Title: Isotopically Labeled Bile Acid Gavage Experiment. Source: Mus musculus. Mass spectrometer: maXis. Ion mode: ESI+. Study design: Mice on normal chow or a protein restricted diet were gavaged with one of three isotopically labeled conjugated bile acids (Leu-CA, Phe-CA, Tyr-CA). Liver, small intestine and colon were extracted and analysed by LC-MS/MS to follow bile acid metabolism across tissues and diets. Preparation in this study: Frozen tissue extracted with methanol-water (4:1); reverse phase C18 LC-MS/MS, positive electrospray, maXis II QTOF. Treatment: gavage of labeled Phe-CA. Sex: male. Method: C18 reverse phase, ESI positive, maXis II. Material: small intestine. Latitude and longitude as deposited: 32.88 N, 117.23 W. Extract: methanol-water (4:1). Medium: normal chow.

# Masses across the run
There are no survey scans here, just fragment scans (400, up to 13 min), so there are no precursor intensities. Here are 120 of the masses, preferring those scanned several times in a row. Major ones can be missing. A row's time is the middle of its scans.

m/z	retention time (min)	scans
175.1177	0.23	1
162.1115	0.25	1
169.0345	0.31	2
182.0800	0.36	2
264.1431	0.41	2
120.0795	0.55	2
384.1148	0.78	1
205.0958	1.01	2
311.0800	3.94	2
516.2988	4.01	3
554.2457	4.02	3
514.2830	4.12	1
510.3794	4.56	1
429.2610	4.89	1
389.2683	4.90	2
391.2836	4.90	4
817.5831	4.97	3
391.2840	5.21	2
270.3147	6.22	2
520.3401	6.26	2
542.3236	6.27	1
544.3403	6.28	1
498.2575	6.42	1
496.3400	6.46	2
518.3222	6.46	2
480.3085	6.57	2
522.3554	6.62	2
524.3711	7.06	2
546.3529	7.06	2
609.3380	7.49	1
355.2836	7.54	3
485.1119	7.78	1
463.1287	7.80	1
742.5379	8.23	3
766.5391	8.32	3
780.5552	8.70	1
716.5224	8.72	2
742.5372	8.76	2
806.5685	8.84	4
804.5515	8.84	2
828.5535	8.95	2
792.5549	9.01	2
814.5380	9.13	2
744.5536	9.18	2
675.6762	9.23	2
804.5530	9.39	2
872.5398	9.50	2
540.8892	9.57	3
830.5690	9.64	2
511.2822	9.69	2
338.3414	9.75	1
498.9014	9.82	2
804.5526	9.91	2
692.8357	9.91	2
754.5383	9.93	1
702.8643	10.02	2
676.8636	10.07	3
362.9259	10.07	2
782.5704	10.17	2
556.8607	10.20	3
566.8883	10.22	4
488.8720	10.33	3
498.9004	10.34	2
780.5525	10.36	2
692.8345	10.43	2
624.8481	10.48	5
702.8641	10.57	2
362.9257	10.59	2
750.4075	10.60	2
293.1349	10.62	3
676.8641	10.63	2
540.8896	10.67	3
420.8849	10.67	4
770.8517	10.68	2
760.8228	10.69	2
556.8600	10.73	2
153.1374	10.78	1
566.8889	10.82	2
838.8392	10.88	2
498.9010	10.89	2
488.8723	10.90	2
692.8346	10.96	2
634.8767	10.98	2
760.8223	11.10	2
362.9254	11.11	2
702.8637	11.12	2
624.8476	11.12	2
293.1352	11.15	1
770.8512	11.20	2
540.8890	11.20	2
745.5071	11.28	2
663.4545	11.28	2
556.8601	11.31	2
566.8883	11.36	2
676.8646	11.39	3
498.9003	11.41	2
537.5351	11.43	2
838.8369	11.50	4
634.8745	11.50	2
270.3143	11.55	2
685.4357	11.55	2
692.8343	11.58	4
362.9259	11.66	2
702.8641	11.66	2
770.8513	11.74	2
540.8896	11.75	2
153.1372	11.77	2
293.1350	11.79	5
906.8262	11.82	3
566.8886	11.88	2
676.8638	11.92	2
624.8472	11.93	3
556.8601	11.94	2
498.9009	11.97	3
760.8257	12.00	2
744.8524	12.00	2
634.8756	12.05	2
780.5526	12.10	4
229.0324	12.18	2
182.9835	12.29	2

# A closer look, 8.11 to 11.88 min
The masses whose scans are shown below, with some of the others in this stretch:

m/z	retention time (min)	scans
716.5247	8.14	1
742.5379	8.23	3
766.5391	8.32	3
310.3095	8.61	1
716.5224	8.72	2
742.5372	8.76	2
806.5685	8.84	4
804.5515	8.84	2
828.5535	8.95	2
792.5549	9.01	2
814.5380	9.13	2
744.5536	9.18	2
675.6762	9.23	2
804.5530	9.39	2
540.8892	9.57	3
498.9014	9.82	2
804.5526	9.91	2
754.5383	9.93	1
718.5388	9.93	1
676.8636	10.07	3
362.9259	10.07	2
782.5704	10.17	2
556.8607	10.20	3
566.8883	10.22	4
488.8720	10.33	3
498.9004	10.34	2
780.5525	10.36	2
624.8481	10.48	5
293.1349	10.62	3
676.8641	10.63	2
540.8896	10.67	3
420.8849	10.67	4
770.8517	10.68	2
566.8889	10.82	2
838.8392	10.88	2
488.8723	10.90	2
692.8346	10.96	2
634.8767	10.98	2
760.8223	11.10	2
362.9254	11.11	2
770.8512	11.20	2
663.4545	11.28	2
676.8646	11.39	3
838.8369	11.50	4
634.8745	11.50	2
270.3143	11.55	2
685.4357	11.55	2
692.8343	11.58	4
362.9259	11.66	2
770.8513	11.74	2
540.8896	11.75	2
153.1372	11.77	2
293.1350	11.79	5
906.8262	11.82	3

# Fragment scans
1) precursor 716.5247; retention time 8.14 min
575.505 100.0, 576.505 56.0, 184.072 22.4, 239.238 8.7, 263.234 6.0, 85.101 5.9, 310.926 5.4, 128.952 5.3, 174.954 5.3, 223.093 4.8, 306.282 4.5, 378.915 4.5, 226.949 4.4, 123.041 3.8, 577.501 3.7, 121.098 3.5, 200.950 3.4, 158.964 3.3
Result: Composition C39H75NO8P+; not identified further.

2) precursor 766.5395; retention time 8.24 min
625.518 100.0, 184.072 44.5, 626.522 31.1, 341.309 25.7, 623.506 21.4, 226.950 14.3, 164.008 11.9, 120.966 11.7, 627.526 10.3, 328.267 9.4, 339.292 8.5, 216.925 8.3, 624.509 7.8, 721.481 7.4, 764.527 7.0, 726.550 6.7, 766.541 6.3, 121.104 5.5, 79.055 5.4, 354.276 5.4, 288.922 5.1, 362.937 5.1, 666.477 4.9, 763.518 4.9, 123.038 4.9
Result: Composition C43H77NO8P+; not identified further. This scan alone may not settle the call. Confidence 0.97.
Fragment ions: 184.072: C5H15NO4P+; 666.477: C38H69NO6P+; 766.541: C43H77NO8P+ precursor

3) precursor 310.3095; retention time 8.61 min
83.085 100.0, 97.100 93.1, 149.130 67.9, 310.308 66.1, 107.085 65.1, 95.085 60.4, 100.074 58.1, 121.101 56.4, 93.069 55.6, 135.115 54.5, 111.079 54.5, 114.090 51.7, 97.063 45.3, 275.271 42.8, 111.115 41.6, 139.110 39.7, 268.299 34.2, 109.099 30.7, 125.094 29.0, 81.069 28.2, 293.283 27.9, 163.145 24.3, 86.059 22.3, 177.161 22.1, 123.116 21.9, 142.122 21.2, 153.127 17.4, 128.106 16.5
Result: C20H40NO+; most likely C20H39NO as [M+H]+. No structure assigned. Confidence 0.79.
Fragment ions: 81.069: C6H9+; 83.085: C6H11+; 86.059: C4H8NO+; 93.069: C7H9+; 95.085: C7H11+; 97.063: C6H9O+; 97.100: C7H13+; 100.074: C5H10NO+; 107.085: C8H11+; 111.079: C7H11O+; 114.090: C6H12NO+; 121.101: C9H13+; 123.116: C9H15+; 125.094: C8H13O+; 128.106: C7H14NO+; 135.115: C10H15+; 139.110: C9H15O+; 142.122: C8H16NO+; 153.127: C10H17O+; 268.299: C18H38N+ (C2H2O lost); 275.271: C20H35+ (H2O + NH3 lost); 293.283: C20H37O+ (NH3 lost); 310.308: C20H40NO+ precursor

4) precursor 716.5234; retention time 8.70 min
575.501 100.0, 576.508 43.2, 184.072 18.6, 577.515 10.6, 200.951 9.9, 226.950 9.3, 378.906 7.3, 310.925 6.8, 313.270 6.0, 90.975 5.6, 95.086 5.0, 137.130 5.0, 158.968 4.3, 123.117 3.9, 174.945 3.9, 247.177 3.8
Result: Composition C39H75NO8P+; not identified further. Confidence 1.00. Class: Glycerophospholipids.
Fragment ions: 184.072: C5H15NO4P+; 313.270: C19H37O3+; 575.501: C37H67O4+; 576.508: C33H71NO4P+; 577.515: C37H69O4+

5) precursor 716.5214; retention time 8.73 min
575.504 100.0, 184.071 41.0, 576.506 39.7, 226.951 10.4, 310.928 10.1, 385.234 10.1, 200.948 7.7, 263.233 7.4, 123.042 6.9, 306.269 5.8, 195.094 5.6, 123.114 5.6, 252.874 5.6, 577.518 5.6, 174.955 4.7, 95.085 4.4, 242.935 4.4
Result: Composition C39H75NO8P+; not identified further.

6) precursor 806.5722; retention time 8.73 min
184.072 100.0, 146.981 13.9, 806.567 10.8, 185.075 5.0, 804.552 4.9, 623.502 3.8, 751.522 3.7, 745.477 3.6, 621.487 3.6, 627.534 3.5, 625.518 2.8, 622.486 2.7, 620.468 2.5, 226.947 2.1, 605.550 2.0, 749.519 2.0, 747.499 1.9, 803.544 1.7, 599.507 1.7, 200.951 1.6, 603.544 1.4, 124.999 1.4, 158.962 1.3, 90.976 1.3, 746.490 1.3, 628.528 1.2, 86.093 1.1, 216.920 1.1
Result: C46H81NO8P+; most likely C46H80NO8P as [M+H]+. No structure assigned. Confidence 0.91. Class: Glycerophospholipids.
Fragment ions: 184.072: C5H15NO4P+; 806.567: C46H81NO8P+ precursor

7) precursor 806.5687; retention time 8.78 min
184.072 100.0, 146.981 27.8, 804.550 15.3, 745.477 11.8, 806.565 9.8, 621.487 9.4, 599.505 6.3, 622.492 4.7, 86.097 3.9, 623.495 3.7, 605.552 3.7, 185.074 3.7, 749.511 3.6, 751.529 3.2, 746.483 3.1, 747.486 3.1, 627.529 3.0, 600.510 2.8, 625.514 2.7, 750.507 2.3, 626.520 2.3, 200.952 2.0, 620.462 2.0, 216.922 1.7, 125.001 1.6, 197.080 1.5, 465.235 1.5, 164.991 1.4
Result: C46H81NO8P+; most likely C46H80NO8P as [M+H]+. No structure assigned. Confidence 0.93.
Fragment ions: 184.072: C5H15NO4P+; 806.565: C46H81NO8P+ precursor

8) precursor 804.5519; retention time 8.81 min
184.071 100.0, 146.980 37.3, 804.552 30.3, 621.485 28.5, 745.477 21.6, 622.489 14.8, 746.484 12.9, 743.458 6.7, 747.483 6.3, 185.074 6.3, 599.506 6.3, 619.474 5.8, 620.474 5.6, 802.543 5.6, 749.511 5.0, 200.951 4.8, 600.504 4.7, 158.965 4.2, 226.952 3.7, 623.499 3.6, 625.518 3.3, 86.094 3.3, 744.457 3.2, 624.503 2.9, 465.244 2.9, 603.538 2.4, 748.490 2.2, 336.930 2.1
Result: Composition C44H80NNaO8P+; not identified further. Confidence 0.98. Class: Glycerophospholipids.
Fragment ions: 146.980: C2H5NaO4P+; 621.485: C41H65O4+; 745.477: C41H71NaO8P+ (C3H9N lost); 746.484: C41H72NaO8P+•; 749.511: C43H74O8P+; 804.552: C44H80NNaO8P+ precursor

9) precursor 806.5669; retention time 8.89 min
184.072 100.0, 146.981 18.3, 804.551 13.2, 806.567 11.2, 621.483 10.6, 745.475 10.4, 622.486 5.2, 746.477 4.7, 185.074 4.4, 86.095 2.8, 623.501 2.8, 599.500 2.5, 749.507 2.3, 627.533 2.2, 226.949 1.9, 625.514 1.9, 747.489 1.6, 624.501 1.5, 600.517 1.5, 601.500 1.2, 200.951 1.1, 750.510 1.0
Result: C46H81NO8P+; most likely C46H80NO8P as [M+H]+. No structure assigned. Confidence 0.94. Class: Glycerophospholipids.
Fragment ions: 184.072: C5H15NO4P+; 806.567: C46H81NO8P+ precursor

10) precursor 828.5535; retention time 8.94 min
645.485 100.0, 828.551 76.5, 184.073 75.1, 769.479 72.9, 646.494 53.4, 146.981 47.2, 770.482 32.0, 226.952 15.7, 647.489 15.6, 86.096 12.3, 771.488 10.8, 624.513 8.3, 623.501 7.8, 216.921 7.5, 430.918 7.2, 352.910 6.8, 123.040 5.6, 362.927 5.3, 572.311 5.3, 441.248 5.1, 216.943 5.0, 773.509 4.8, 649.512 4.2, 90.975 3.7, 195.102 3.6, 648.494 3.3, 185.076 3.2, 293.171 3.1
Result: Composition C46H80NNaO8P+; not identified further. Confidence 0.98. Class: Glycerophospholipids.
Fragment ions: 86.096: C5H12N+; 123.040: C5H8NaO2+; 146.981: C2H5NaO4P+; 441.248: C25H39NaO3P+; 645.485: C43H65O4+; 771.488: C43H73NaO8P+ (C3H7N lost); 773.509: C45H74O8P+; 828.551: C46H80NNaO8P+ precursor

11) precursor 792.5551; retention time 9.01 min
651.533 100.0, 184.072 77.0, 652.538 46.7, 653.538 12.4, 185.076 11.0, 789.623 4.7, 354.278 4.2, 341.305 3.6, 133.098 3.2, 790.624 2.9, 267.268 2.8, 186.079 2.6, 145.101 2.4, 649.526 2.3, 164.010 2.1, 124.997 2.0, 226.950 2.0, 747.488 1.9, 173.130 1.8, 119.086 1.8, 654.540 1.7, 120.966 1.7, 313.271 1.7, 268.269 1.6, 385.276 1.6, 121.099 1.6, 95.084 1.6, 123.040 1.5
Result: Composition C45H79NO8P+; not identified further. Confidence 0.97. Class: Glycerophospholipids.
Fragment ions: 184.072: C5H15NO4P+; 354.278: C24H36NO+; 651.533: C43H71O4+

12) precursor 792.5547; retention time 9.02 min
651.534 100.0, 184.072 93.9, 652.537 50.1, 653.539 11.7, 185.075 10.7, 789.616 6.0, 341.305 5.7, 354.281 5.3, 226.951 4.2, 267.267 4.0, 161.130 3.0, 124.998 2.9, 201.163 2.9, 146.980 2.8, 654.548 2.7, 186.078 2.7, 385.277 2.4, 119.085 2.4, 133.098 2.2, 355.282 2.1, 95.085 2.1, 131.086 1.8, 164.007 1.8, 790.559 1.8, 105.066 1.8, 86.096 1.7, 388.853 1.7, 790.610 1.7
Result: Composition C45H79NO8P+; not identified further. Confidence 0.97. Class: Glycerophospholipids.
Fragment ions: 184.072: C5H15NO4P+; 267.267: C18H35O+; 652.537: C39H75NO4P+

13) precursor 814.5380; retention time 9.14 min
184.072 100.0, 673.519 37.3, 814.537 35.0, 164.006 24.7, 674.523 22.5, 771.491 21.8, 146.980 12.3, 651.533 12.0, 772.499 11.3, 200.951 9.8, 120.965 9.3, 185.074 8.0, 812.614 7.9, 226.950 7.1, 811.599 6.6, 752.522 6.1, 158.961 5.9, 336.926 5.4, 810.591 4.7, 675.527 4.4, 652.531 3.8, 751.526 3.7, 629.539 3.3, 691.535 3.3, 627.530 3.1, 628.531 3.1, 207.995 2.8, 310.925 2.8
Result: Composition C45H78NNaO8P+; not identified further. Confidence 0.97. Class: Glycerophospholipids.
Fragment ions: 146.980: C2H5NaO4P+; 164.006: C2H8NNaO4P+; 651.533: C43H71O4+; 771.491: C43H73NaO8P+ (C2H5N lost); 772.499: C43H74NaO8P+•; 814.537: C45H78NNaO8P+ precursor

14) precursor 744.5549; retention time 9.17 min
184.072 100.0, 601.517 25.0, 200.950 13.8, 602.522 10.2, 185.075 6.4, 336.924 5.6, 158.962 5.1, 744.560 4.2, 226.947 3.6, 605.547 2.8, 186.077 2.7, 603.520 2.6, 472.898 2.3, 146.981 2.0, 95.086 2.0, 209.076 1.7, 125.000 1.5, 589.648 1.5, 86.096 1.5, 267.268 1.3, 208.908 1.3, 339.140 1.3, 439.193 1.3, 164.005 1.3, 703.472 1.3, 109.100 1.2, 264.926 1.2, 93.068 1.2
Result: C41H79NO8P+; most likely C41H78NO8P as [M+H]+. No structure assigned. Confidence 0.96.
Fragment ions: 184.072: C5H15NO4P+; 601.517: C39H69O4+

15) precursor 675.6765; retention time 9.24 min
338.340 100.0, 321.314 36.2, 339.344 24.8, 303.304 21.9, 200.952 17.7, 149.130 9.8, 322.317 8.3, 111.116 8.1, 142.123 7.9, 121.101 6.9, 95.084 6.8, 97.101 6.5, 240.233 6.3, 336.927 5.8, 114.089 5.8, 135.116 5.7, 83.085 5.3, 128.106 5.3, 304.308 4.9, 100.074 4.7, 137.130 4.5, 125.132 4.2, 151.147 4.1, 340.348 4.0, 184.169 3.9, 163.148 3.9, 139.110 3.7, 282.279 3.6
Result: Composition C44H87N2O2+; not identified further. Confidence 0.99. Class: Fatty Acyls.
Fragment ions: 83.085: C6H11+; 95.084: C7H11+; 97.101: C7H13+; 100.074: C5H10NO+; 111.116: C8H15+; 121.101: C9H13+; 125.132: C9H17+; 128.106: C7H14NO+; 135.116: C10H15+; 149.130: C11H17+; 151.147: C11H19+; 303.304: C22H39+; 321.314: C22H41O+; 338.340: C22H44NO+

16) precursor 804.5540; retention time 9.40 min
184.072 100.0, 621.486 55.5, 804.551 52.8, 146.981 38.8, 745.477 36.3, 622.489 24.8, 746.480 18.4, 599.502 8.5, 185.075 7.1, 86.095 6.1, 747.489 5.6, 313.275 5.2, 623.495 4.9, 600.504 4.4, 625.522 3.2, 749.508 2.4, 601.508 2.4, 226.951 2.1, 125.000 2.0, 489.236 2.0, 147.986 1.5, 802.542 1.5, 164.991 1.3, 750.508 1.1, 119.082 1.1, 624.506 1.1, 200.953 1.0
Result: Composition C44H80NNaO8P+; not identified further. Confidence 0.98.
Fragment ions: 86.095: C5H12N+; 146.981: C2H5NaO4P+; 621.486: C41H65O4+; 745.477: C41H71NaO8P+ (C3H9N lost); 746.480: C41H72NaO8P+•; 747.489: C41H73NaO8P+ (C3H7N lost); 804.551: C44H80NNaO8P+ precursor

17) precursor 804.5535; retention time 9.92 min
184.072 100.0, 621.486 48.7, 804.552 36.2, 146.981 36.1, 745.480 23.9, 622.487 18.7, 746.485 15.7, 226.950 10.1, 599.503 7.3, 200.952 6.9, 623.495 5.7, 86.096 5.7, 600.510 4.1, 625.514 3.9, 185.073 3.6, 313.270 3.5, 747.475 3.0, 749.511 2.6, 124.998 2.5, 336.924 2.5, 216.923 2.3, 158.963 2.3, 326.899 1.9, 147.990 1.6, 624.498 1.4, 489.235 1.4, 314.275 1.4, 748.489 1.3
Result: Composition C44H80NNaO8P+; not identified further. Confidence 0.98.
Fragment ions: 86.096: C5H12N+; 146.981: C2H5NaO4P+; 621.486: C41H65O4+; 804.552: C44H80NNaO8P+ precursor

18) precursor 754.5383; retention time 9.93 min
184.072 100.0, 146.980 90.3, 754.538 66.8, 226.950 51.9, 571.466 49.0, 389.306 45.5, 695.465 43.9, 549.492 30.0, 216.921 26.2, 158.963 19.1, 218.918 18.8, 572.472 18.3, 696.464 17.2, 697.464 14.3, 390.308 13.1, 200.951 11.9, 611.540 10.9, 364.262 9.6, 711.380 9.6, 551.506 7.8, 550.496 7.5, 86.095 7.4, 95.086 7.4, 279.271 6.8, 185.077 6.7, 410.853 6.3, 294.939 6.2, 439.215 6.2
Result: A weak lead: PC 34:4, C42H77NO8P, [M]+.

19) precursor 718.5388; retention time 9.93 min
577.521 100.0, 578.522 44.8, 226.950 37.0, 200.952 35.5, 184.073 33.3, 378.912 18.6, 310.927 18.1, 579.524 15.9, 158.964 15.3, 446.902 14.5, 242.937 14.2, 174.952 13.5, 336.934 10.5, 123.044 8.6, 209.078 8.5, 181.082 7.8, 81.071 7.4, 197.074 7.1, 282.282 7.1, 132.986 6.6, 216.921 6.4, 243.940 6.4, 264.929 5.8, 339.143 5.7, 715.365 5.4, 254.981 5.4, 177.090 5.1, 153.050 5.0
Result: Composition C39H77NO8P+; not identified further.

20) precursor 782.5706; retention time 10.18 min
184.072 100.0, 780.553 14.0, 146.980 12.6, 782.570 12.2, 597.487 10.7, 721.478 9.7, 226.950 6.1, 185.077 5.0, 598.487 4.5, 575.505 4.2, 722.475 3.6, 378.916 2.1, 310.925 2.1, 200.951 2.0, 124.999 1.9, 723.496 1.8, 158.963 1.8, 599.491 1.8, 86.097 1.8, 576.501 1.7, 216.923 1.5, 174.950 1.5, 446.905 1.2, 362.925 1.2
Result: [M+Na]+ of C42H82NO8P. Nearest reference: PC 34:1; the fit is partial. Belongs to phosphatidylcholine.
Fragment ions: 146.980: C2H5NaO4P+; 782.570: C42H82NNaO8P+ precursor

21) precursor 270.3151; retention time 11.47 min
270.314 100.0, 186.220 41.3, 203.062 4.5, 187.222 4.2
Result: Composition C18H40N+; not identified further. Confidence 1.00. Class: Organonitrogen compounds.
Fragment ions: 186.220: C12H28N+ (C6H12 lost); 270.314: C18H40N+ precursor

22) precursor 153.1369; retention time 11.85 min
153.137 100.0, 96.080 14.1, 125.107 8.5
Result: Composition C9H17N2+; not identified further. Confidence 0.92.
Fragment ions: 96.080: C6H10N+ (C3H7N lost); 125.107: C7H13N2+ (C2H4 lost); 153.137: C9H17N2+ precursor

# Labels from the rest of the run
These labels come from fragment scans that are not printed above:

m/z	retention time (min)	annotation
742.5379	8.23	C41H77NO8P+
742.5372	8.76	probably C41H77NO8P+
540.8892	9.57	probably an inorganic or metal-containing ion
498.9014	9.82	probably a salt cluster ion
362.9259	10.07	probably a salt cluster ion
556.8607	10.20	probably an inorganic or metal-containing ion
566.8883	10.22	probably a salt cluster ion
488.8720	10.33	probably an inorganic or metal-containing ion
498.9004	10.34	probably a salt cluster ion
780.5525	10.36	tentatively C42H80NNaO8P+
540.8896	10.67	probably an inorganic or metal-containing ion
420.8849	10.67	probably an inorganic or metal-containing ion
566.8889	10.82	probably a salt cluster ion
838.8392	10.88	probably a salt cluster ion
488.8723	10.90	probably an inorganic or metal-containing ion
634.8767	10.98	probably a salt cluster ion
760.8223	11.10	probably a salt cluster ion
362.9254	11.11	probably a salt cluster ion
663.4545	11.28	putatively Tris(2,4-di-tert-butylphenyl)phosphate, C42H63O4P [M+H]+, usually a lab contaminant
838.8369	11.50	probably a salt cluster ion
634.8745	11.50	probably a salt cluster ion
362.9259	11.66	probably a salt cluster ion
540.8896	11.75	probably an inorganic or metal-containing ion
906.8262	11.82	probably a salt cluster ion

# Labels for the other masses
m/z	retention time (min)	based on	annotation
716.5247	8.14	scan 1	probably C39H75NO8P+
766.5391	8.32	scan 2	probably C43H77NO8P+
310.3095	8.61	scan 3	probably C20H39NO [M+H]+
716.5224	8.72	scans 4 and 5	C39H75NO8P+
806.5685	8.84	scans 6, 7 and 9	probably C46H80NO8P [M+H]+
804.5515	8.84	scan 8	C44H80NNaO8P+
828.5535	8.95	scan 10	C46H80NNaO8P+
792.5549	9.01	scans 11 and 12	C45H79NO8P+
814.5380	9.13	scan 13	C45H78NNaO8P+
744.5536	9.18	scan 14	probably C41H78NO8P [M+H]+
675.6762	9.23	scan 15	C44H87N2O2+
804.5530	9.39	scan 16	C44H80NNaO8P+
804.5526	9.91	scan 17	C44H80NNaO8P+
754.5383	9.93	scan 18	tentatively PC 34:4, C42H77NO8P [M]+
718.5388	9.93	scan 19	probably C39H77NO8P+
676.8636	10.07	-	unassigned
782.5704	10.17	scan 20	tentatively PC 34:1 or an isomer, C42H82NO8P [M+Na]+
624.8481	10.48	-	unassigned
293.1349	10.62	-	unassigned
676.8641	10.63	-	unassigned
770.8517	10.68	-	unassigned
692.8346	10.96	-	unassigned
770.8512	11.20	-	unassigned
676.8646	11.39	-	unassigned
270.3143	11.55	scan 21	C18H40N+
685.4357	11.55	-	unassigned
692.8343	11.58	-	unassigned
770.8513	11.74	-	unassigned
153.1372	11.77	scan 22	C9H17N2+
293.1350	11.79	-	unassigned